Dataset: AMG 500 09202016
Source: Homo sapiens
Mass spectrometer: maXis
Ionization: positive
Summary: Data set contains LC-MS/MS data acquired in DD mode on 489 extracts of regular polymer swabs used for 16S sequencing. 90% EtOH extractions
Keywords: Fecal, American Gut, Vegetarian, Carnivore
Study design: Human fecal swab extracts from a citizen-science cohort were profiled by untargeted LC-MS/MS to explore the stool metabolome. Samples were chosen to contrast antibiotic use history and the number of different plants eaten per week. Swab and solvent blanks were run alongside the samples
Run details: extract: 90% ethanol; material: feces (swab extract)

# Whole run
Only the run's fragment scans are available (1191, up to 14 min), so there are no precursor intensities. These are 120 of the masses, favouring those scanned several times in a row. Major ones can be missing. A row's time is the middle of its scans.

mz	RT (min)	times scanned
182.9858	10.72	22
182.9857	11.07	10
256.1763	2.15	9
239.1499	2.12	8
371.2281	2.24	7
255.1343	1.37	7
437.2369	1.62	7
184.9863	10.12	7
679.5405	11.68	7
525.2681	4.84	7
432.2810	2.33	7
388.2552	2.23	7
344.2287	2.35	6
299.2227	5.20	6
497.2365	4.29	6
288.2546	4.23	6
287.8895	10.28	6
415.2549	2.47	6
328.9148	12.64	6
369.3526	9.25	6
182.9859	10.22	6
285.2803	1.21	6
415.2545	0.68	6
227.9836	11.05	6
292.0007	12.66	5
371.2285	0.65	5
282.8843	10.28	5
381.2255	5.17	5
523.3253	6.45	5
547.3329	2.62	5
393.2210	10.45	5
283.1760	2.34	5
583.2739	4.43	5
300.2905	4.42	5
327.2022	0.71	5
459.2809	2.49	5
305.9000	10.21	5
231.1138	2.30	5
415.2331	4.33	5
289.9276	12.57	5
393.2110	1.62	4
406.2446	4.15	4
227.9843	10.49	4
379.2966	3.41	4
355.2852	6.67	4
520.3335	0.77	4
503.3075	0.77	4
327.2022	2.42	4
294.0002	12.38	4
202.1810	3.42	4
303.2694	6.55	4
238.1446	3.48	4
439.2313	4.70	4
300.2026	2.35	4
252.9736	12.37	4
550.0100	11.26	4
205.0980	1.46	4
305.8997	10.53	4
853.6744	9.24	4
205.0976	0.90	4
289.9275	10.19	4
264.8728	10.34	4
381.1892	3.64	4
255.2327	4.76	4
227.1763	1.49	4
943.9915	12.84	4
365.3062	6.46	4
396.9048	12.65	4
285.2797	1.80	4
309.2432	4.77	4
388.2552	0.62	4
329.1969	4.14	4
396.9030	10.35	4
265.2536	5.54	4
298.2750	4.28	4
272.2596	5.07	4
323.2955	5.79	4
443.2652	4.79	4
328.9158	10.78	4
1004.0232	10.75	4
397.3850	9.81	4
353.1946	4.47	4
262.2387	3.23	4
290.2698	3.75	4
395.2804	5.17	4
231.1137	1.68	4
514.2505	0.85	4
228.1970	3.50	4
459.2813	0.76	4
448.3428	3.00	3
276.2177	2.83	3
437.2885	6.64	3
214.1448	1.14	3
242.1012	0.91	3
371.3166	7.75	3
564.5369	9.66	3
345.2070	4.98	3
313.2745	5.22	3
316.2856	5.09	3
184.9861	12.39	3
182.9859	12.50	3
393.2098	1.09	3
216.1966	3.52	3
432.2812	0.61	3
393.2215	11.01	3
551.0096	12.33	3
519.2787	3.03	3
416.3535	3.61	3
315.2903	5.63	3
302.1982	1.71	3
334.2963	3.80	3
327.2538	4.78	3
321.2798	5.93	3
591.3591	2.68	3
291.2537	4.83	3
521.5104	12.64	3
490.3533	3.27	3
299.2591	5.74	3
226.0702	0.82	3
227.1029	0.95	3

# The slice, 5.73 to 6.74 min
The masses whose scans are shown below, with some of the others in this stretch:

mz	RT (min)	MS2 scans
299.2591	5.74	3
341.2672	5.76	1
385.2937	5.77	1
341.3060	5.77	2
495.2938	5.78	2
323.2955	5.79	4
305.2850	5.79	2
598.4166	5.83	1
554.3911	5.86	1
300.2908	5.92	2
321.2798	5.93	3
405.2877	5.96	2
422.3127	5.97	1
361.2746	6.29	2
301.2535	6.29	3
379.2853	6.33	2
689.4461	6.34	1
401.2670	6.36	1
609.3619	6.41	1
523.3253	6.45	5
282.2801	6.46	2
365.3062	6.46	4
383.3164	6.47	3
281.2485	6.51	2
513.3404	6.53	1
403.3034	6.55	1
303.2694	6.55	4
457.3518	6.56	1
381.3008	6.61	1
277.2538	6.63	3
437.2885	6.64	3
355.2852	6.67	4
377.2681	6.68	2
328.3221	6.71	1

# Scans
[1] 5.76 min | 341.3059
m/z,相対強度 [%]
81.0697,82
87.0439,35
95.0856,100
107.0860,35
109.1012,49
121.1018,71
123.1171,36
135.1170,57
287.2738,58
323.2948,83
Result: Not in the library, but it fragments like MG 18:2 offset by -13.9793 = +H2 -O. That gives C21H40O3 ([M+H]+). The formula is firmer than the structure.
Peak formulas, by exact mass:
  323.2948 C21H39O2+ (H2O lost)
  135.1170 C10H15+
  123.1171 C9H15+
  121.1018 C9H13+
  109.1012 C8H13+
  107.0860 C8H11+
  95.0856 C7H11+
  81.0697 C6H9+

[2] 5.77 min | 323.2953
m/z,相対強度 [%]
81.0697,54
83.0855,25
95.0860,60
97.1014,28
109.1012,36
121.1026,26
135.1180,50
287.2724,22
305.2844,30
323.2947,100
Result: Elutes with scan 1, and the two masses fit one molecule, C21H40O3, as [M+H]+ there and [M+H-H2O]+ here. That would make the ion C21H39O2+.
Peak formulas, by exact mass:
  323.2947 precursor
  305.2844 C21H37O+ (H2O lost)
  287.2724 C21H35+ (2 H2O lost)
  135.1180 C10H15+
  109.1012 C8H13+
  97.1014 C7H13+
  95.0860 C7H11+
  83.0855 C6H11+
  81.0697 C6H9+

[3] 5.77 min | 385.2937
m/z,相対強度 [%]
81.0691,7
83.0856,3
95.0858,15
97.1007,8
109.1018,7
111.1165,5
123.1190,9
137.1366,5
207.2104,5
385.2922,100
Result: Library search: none. No confident formula. Fragments with one fitting formula: 111.1165 C8H15+, 109.1018 C8H13+, 97.1007 C7H13+, 95.0858 C7H11+, 83.0856 C6H11+.

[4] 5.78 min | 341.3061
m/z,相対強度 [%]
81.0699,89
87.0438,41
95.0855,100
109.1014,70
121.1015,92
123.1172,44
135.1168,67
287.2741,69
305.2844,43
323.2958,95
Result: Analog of MG 18:2; mass difference -13.9793, +H2 -O. That gives C21H40O3 ([M+H]+). The scaffold is a hypothesis.
Peak formulas, by exact mass:
  323.2958 C21H39O2+ (H2O lost)
  135.1168 C10H15+
  123.1172 C9H15+
  121.1015 C9H13+
  109.1014 C8H13+
  95.0855 C7H11+
  81.0699 C6H9+

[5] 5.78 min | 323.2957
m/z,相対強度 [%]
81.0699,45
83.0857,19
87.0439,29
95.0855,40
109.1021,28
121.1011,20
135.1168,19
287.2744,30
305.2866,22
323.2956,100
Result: Appears at about the same time as scan 1, and together they fit one molecule, C21H40O3, as [M+H]+ there and [M+H-H2O]+ here. The ion is then C21H39O2+.
Peak formulas, by exact mass:
  323.2956 precursor
  287.2744 C21H35+ (2 H2O lost)
  135.1168 C10H15+
  121.1011 C9H13+
  109.1021 C8H13+
  95.0855 C7H11+
  87.0439 C4H7O2+
  83.0857 C6H11+
  81.0699 C6H9+

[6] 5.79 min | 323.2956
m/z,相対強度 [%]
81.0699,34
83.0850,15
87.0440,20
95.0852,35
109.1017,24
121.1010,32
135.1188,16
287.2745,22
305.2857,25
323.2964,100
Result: Appears at about the same time as scan 1, and together they fit one molecule, C21H40O3, as [M+H]+ there and [M+H-H2O]+ here. So this ion is probably C21H39O2+.
Peak formulas, by exact mass:
  323.2964 precursor
  305.2857 C21H37O+ (H2O lost)
  287.2745 C21H35+ (2 H2O lost)
  121.1010 C9H13+
  109.1017 C8H13+
  95.0852 C7H11+
  87.0440 C4H7O2+
  83.0850 C6H11+
  81.0699 C6H9+

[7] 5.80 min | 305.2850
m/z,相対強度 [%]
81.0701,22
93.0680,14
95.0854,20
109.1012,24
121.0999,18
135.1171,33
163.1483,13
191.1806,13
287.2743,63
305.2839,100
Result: Comes out with scan 1, and the two masses fit one molecule, C21H40O3, as [M+H]+ there and [M+H-2H2O]+ here. The ion is then C21H37O+.
Peak formulas, by exact mass:
  305.2839 precursor
  287.2743 C21H35+ (H2O lost)
  191.1806 C14H23+
  163.1483 C12H19+
  135.1171 C10H15+
  109.1012 C8H13+
  95.0854 C7H11+
  81.0701 C6H9+

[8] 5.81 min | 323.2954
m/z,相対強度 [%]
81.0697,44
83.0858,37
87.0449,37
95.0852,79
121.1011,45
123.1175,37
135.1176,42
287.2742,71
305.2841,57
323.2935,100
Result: Comes out with scan 1, and together they fit one molecule, C21H40O3, as [M+H]+ there and [M+H-H2O]+ here. That would make the ion C21H39O2+.
Peak formulas, by exact mass:
  323.2935 precursor
  305.2841 C21H37O+ (H2O lost)
  287.2742 C21H35+ (2 H2O lost)
  135.1176 C10H15+
  123.1175 C9H15+
  121.1011 C9H13+
  95.0852 C7H11+
  87.0449 C4H7O2+
  83.0858 C6H11+
  81.0697 C6H9+

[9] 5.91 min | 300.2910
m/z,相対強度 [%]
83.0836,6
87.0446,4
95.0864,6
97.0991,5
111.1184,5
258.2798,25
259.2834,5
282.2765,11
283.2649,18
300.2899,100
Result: Ion formula C18H38NO2+; adduct and structure open. (p = 1.00).
Ranked candidates for C18H37NO2 [M+H]+:
  Palmitoylethanolamide, CCCCCCCCCCCCCCCC(=O)NCCO, p=10%
  none of these, p=90%
Peak formulas, by exact mass:
  300.2899 precursor
  283.2649 C18H35O2+ (NH3 lost)
  258.2798 C16H36NO+ (C2H2O lost)
  95.0864 C7H11+
  87.0446 C4H7O2+

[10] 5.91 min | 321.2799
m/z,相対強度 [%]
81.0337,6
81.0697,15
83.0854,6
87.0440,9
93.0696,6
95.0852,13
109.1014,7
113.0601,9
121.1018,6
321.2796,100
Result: Ion formula C21H37O2+; adduct and structure open. (p = 1.00).
Peak formulas, by exact mass:
  321.2796 precursor
  121.1018 C9H13+
  113.0601 C6H9O2+
  109.1014 C8H13+
  95.0852 C7H11+
  93.0696 C7H9+
  87.0440 C4H7O2+
  83.0854 C6H11+
  81.0697 C6H9+
  81.0337 C5H5O+

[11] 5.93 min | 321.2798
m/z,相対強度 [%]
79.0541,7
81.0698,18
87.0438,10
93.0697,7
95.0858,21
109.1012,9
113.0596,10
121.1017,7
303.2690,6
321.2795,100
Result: Ion formula C21H37O2+; adduct and structure open. (p = 1.00).
Peak formulas, by exact mass:
  321.2795 precursor
  303.2690 C21H35O+ (H2O lost)
  121.1017 C9H13+
  113.0596 C6H9O2+
  109.1012 C8H13+
  95.0858 C7H11+
  93.0697 C7H9+
  87.0438 C4H7O2+
  81.0698 C6H9+
  79.0541 C6H7+

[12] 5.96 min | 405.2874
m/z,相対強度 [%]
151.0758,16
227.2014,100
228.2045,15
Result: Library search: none. Ranked ion formulas (unconfirmed): C22H37N4O3+, score 0.38; C21H41O7+, score 0.13.

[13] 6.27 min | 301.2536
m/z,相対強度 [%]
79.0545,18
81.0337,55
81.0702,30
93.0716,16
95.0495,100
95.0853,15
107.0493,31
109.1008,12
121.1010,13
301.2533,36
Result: Ion formula C21H33O+; adduct and structure open. (p = 0.99).
Peak formulas, by exact mass:
  301.2533 precursor
  121.1010 C9H13+
  109.1008 C8H13+
  107.0493 C7H7O+
  95.0853 C7H11+
  95.0495 C6H7O+
  81.0702 C6H9+
  81.0337 C5H5O+
  79.0545 C6H7+

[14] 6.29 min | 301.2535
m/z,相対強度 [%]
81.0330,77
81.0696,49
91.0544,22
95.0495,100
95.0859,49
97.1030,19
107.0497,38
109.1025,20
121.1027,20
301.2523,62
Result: Ion formula C21H33O+; adduct and structure open. (p = 0.99).
Ranked candidates:
  2-[(1E,8Z,11Z)-heptadeca-1,8,11-trienyl]furan, CCCCCC=CCC=CCCCCCC=Cc1ccco1 as [M+H]+, p=44%
  1,4-Epoxy-16-hydroxyheneicos-1,3,12,14-tetraene, CCCCCC(O)C=CC=CCCCCCCCc1ccco1 as [M+H-H2O]+, p=9%
  none of these, p=47%
Peak formulas, by exact mass:
  301.2523 precursor
  107.0497 C7H7O+
  95.0859 C7H11+
  95.0495 C6H7O+
  91.0544 C7H7+
  81.0696 C6H9+
  81.0330 C5H5O+

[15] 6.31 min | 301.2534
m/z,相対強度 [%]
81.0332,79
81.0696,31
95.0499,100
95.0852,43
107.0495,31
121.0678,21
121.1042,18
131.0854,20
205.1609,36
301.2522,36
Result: Ion formula C21H33O+; adduct and structure open. (p = 0.98).
Ranked candidates for C21H32O [M+H]+:
  2-[(1E,8Z,11Z)-heptadeca-1,8,11-trienyl]furan, CCCCCC=CCC=CCCCCCC=Cc1ccco1, p=19%
  none of these, p=81%
Peak formulas, by exact mass:
  301.2522 precursor
  131.0854 C10H11+
  107.0495 C7H7O+
  95.0852 C7H11+
  95.0499 C6H7O+
  81.0696 C6H9+
  81.0332 C5H5O+

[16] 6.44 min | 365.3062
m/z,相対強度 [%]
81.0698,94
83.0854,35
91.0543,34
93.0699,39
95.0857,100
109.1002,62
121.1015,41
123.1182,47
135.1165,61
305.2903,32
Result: Ion formula C23H41O3+; adduct and structure open. (p = 1.00).
Peak formulas, by exact mass:
  135.1165 C10H15+
  121.1015 C9H13+
  95.0857 C7H11+
  93.0699 C7H9+
  91.0543 C7H7+
  83.0854 C6H11+
  81.0698 C6H9+

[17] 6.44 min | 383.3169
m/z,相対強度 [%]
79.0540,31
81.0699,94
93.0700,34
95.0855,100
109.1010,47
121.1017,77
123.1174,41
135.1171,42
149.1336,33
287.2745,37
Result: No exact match. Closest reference: Avocadene 2-acetate, C=CCCCCCCCCCCCC(O)CC(CO)OC(C)=O ([M+H]+ 329.2686), shifted by +54.0470 (+C4H6). Likely C23H42O4, observed as [M+H]+. The link is tentative.
Peak formulas, by exact mass:
  287.2745 C21H35+
  149.1336 C11H17+
  135.1171 C10H15+
  123.1174 C9H15+
  121.1017 C9H13+
  109.1010 C8H13+
  95.0855 C7H11+
  93.0700 C7H9+
  81.0699 C6H9+
  79.0540 C6H7+

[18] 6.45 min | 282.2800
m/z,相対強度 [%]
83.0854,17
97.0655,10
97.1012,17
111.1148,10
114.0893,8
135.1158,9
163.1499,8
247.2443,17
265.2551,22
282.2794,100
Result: Ion formula C18H36NO+; adduct and structure open.

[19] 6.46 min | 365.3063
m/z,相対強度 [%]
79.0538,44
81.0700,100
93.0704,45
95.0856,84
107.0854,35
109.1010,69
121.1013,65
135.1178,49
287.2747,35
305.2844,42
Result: Comes out with scan 17, and together they fit one molecule, C23H42O4, as [M+H]+ there and [M+H-H2O]+ here. The ion is then C23H41O3+.
Peak formulas, by exact mass:
  305.2844 C21H37O+ (C2H4O2 lost)
  287.2747 C21H35+ (C2H6O3 lost)
  135.1178 C10H15+
  121.1013 C9H13+
  109.1010 C8H13+
  107.0854 C8H11+
  95.0856 C7H11+
  93.0704 C7H9+
  81.0700 C6H9+
  79.0538 C6H7+

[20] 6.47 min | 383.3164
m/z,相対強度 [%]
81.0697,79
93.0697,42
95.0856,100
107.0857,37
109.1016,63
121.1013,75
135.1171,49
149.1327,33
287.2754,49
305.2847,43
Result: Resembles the [M+H]+ spectrum of Avocadene 2-acetate (C=CCCCCCCCCCCCC(O)CC(CO)OC(C)=O, m/z 329.2686); the precursor differs by +C4H6. Ion C23H43O4+, neutral C23H42O4. The formula is firmer than the structure.
Peak formulas, by exact mass:
  305.2847 C21H37O+ (C2H6O3 lost)
  149.1327 C11H17+
  135.1171 C10H15+
  121.1013 C9H13+
  109.1016 C8H13+
  107.0857 C8H11+
  95.0856 C7H11+
  93.0697 C7H9+
  81.0697 C6H9+

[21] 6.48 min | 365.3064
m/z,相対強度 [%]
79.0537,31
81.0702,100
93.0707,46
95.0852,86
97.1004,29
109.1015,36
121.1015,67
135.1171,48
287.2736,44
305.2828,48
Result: Elutes with scan 17, and together they fit one molecule, C23H42O4, as [M+H]+ there and [M+H-H2O]+ here. So this ion is probably C23H41O3+.
Peak formulas, by exact mass:
  305.2828 C21H37O+ (C2H4O2 lost)
  287.2736 C21H35+ (C2H6O3 lost)
  135.1171 C10H15+
  121.1015 C9H13+
  109.1015 C8H13+
  97.1004 C7H13+
  95.0852 C7H11+
  93.0707 C7H9+
  81.0702 C6H9+
  79.0537 C6H7+

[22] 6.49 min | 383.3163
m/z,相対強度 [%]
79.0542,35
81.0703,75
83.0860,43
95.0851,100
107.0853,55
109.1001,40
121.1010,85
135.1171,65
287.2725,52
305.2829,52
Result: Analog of Avocadene 2-acetate (C=CCCCCCCCCCCCC(O)CC(CO)OC(C)=O); mass difference +54.0470, +C4H6. Likely C23H42O4, observed as [M+H]+. The scaffold is a hypothesis.
Peak formulas, by exact mass:
  305.2829 C21H37O+ (C2H6O3 lost)
  287.2725 C21H35+
  135.1171 C10H15+
  121.1010 C9H13+
  107.0853 C8H11+
  95.0851 C7H11+
  83.0860 C6H11+
  81.0703 C6H9+
  79.0542 C6H7+

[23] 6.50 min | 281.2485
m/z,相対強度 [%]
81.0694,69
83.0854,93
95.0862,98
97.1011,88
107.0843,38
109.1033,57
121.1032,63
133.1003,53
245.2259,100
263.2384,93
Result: Likely formula C18H32O2 ([M+H]+, ion C18H33O2+).

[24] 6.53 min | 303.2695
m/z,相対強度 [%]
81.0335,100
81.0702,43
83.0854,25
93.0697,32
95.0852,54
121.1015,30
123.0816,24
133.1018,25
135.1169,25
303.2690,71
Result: Ion formula C21H35O+; adduct and structure open. (p = 1.00).
Ranked candidates for C21H34O [M+H]+:
  2-[(8Z,11Z)-heptadeca-8,11-dienyl]furan, CCCCCC=CCC=CCCCCCCCc1ccco1, p=11%
  none of these, p=89%
Peak formulas, by exact mass:
  303.2690 precursor
  135.1169 C10H15+
  133.1018 C10H13+
  121.1015 C9H13+
  95.0852 C7H11+
  93.0697 C7H9+
  83.0854 C6H11+
  81.0702 C6H9+
  81.0335 C5H5O+

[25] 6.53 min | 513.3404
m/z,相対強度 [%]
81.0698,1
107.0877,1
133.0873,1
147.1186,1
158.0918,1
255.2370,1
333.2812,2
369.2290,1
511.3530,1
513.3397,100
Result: Ion formula C26H50NaO8+; adduct and structure open. A better scan would help confirm this.

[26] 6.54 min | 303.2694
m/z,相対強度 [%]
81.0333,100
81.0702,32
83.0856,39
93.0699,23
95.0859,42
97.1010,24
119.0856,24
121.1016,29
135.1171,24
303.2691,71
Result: Ion formula C21H35O+; adduct and structure open. (p = 1.00).
Peak formulas, by exact mass:
  303.2691 precursor
  135.1171 C10H15+
  121.1016 C9H13+
  119.0856 C9H11+
  97.1010 C7H13+
  95.0859 C7H11+
  93.0699 C7H9+
  83.0856 C6H11+
  81.0702 C6H9+
  81.0333 C5H5O+

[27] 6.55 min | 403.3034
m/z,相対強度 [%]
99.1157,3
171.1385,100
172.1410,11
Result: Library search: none. No confident formula. Fragments with one fitting formula: 171.1385 C10H19O2+.

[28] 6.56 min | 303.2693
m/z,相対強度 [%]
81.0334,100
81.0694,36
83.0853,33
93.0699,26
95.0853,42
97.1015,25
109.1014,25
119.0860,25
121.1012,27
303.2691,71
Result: Ion formula C21H35O+; adduct and structure open. (p = 1.00).
Peak formulas, by exact mass:
  303.2691 precursor
  121.1012 C9H13+
  119.0860 C9H11+
  109.1014 C8H13+
  97.1015 C7H13+
  95.0853 C7H11+
  93.0699 C7H9+
  83.0853 C6H11+
  81.0694 C6H9+
  81.0334 C5H5O+

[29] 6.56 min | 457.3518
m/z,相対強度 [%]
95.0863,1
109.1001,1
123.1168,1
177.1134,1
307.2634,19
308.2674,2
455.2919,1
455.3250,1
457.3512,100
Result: Ion formula C24H50NaO6+; adduct and structure open. This ion alone may not settle the call.

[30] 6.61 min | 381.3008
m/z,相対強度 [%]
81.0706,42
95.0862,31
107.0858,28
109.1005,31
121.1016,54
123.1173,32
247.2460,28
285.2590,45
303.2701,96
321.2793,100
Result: Best ion formula, uncertain: C23H41O4+. (p = 0.59).
Peak formulas, by exact mass:
  321.2793 C21H37O2+ (C2H4O2 lost)
  303.2701 C21H35O+ (C2H6O3 lost)
  285.2590 C21H33+
  123.1173 C9H15+
  121.1016 C9H13+
  109.1005 C8H13+
  107.0858 C8H11+
  95.0862 C7H11+
  81.0706 C6H9+

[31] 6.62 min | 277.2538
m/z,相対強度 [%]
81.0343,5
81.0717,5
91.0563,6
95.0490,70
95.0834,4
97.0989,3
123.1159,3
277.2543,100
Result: Best ion formula, uncertain: C19H33O+. A better scan would help confirm this. (p = 0.81).
Peak formulas, by exact mass:
  277.2543 precursor
  95.0490 C6H7O+
  81.0343 C5H5O+

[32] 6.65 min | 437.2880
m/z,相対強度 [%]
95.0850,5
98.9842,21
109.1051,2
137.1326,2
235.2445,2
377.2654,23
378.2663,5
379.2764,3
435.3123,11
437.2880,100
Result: Best ion formula, uncertain: C23H42NaO6+. (p = 0.76).
Peak formulas, by exact mass:
  437.2880 precursor
  377.2654 C21H38NaO4+ (C2H4O2 lost)
  137.1326 C10H17+
  95.0850 C7H11+

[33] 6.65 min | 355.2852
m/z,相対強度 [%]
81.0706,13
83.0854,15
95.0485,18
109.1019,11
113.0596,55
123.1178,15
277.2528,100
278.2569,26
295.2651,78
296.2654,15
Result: Likely formula C21H38O4 ([M+H]+, ion C21H39O4+). (p = 0.95).
Ranked candidates for C21H38O4 [M+H]+:
  Persenone B, CCCCCCCCCCCCCC=CC(=O)CC(O)COC(C)=O, p=27%
  C=CCCCCCCCC(O)C1CC(OC(C)=O)C(CCCCC)O1, p=3%
  none of these, p=70%
Peak formulas, by exact mass:
  277.2528 C19H33O+ (C2H6O3 lost)
  123.1178 C9H15+
  113.0596 C6H9O2+
  109.1019 C8H13+
  95.0485 C6H7O+
  83.0854 C6H11+
  81.0706 C6H9+

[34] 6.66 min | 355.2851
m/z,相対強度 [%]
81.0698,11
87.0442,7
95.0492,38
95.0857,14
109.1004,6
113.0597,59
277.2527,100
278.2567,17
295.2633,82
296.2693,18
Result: Likely formula C21H38O4 ([M+H]+, ion C21H39O4+). (p = 0.96).
Ranked candidates for C21H38O4 [M+H]+:
  Persenone B, CCCCCCCCCCCCCC=CC(=O)CC(O)COC(C)=O, p=27%
  C=CCCCCCCCC(O)C1CC(OC(C)=O)C(CCCCC)O1, p=3%
  none of these, p=70%
Peak formulas, by exact mass:
  295.2633 C19H35O2+ (C2H4O2 lost)
  277.2527 C19H33O+ (C2H6O3 lost)
  113.0597 C6H9O2+
  109.1004 C8H13+
  95.0857 C7H11+
  95.0492 C6H7O+
  87.0442 C4H7O2+
  81.0698 C6H9+

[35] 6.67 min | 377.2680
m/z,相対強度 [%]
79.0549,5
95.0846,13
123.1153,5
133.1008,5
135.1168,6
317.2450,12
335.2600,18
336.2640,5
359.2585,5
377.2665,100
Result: Elutes with scan 33, and the two masses fit one molecule, C21H38O4, as [M+H]+ there and [M+Na]+ here. That would make the ion C21H38NaO4+.

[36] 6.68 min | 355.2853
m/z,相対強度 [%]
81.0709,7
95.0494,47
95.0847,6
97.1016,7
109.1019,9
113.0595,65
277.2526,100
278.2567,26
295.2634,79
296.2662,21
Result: Likely formula C21H38O4 ([M+H]+, ion C21H39O4+). (p = 0.97).
Ranked candidates for C21H38O4 [M+H]+:
  Persenone B, CCCCCCCCCCCCCC=CC(=O)CC(O)COC(C)=O, p=27%
  C=CCCCCCCCC(O)C1CC(OC(C)=O)C(CCCCC)O1, p=3%
  none of these, p=70%
Peak formulas, by exact mass:
  295.2634 C19H35O2+ (C2H4O2 lost)
  277.2526 C19H33O+ (C2H6O3 lost)
  113.0595 C6H9O2+
  109.1019 C8H13+
  97.1016 C7H13+
  95.0847 C7H11+
  95.0494 C6H7O+
  81.0709 C6H9+

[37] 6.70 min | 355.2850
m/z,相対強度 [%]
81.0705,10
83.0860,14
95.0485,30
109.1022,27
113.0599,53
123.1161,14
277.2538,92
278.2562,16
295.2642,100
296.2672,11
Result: Likely formula C21H38O4 ([M+H]+, ion C21H39O4+). (p = 0.94).
Ranked candidates for C21H38O4 [M+H]+:
  Persenone B, CCCCCCCCCCCCCC=CC(=O)CC(O)COC(C)=O, p=27%
  C=CCCCCCCCC(O)C1CC(OC(C)=O)C(CCCCC)O1, p=3%
  none of these, p=70%
Peak formulas, by exact mass:
  295.2642 C19H35O2+ (C2H4O2 lost)
  277.2538 C19H33O+ (C2H6O3 lost)
  123.1161 C9H15+
  113.0599 C6H9O2+
  109.1022 C8H13+
  95.0485 C6H7O+
  83.0860 C6H11+
  81.0705 C6H9+

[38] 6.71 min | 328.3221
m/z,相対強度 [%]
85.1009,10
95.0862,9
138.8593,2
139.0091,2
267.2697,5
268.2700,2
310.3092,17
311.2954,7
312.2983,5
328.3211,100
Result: [M+H]+ of C20H41NO2; a weak lead is NAE 18:0, CCCCCCCCCCCCCCCCCC(=O)NCCO or something close to it. (p = 0.56).
Peak formulas, by exact mass:
  328.3211 precursor
  311.2954 C20H39O2+ (NH3 lost)
  310.3092 C20H40NO+ (H2O lost)
  267.2697 C18H35O+ (C2H7NO lost)
  95.0862 C7H11+
  85.1009 C6H13+

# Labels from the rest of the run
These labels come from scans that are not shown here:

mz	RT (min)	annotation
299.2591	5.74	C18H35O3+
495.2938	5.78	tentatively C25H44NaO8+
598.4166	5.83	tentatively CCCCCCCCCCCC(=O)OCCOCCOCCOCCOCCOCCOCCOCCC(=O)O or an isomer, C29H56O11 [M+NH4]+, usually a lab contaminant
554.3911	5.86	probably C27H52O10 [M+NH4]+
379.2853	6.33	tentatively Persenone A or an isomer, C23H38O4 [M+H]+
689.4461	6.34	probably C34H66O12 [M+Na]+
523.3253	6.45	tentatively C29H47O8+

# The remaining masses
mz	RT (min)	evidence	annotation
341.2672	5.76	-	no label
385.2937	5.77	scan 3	no label
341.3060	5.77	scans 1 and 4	probably C21H40O3 [M+H]+
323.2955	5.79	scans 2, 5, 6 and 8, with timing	probably [M+H-H2O]+ of the molecule that gives 341.3060 (C21H40O3)
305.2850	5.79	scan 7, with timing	probably [M+H-2H2O]+ of the molecule that gives 341.3060 (C21H40O3)
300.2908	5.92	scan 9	C18H38NO2+
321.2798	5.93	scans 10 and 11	C21H37O2+
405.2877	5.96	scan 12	no label
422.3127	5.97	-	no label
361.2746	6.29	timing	probably [M+H-H2O]+ of the molecule that gives 379.2853 (tentatively Persenone A or an isomer)
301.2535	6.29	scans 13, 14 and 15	C21H33O+
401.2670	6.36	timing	probably [M+Na]+ of the molecule that gives 379.2853 (tentatively Persenone A or an isomer)
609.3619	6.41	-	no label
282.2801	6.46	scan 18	probably C18H36NO+
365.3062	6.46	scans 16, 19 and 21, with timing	probably [M+H-H2O]+ of the molecule that gives 383.3164 (C23H42O4)
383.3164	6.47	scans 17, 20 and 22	probably C23H42O4 [M+H]+
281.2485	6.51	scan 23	probably C18H32O2 [M+H]+
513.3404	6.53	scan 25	probably C26H50NaO8+
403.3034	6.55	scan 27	no label
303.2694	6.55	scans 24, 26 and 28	C21H35O+
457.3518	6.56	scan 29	probably C24H50NaO6+
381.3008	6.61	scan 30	tentatively C23H41O4+
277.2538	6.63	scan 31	tentatively C19H33O+
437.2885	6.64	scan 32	tentatively C23H42NaO6+
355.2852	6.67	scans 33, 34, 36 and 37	probably C21H38O4 [M+H]+
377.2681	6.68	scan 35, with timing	probably [M+Na]+ of the molecule that gives 355.2852 (C21H38O4)
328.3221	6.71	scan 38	tentatively NAE 18:0 or an isomer, C20H41NO2 [M+H]+

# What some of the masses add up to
- At 5.77 min, 3 masses probably come from one molecule, C21H40O3: 341.3060 [M+H]+, 323.2955 [M+H-H2O]+ and 305.2850 [M+H-2H2O]+.
- At 6.33 min, 3 masses probably come from one molecule, tentatively Persenone A or an isomer (C23H38O4): 379.2853 [M+H]+, 401.2670 [M+Na]+ and 361.2746 [M+H-H2O]+.
- At 6.47 min, 2 masses probably come from one molecule, C23H42O4: 383.3164 [M+H]+ and 365.3062 [M+H-H2O]+.
- At 6.67 min, 2 masses probably come from one molecule, C21H38O4: 355.2852 [M+H]+ and 377.2681 [M+Na]+.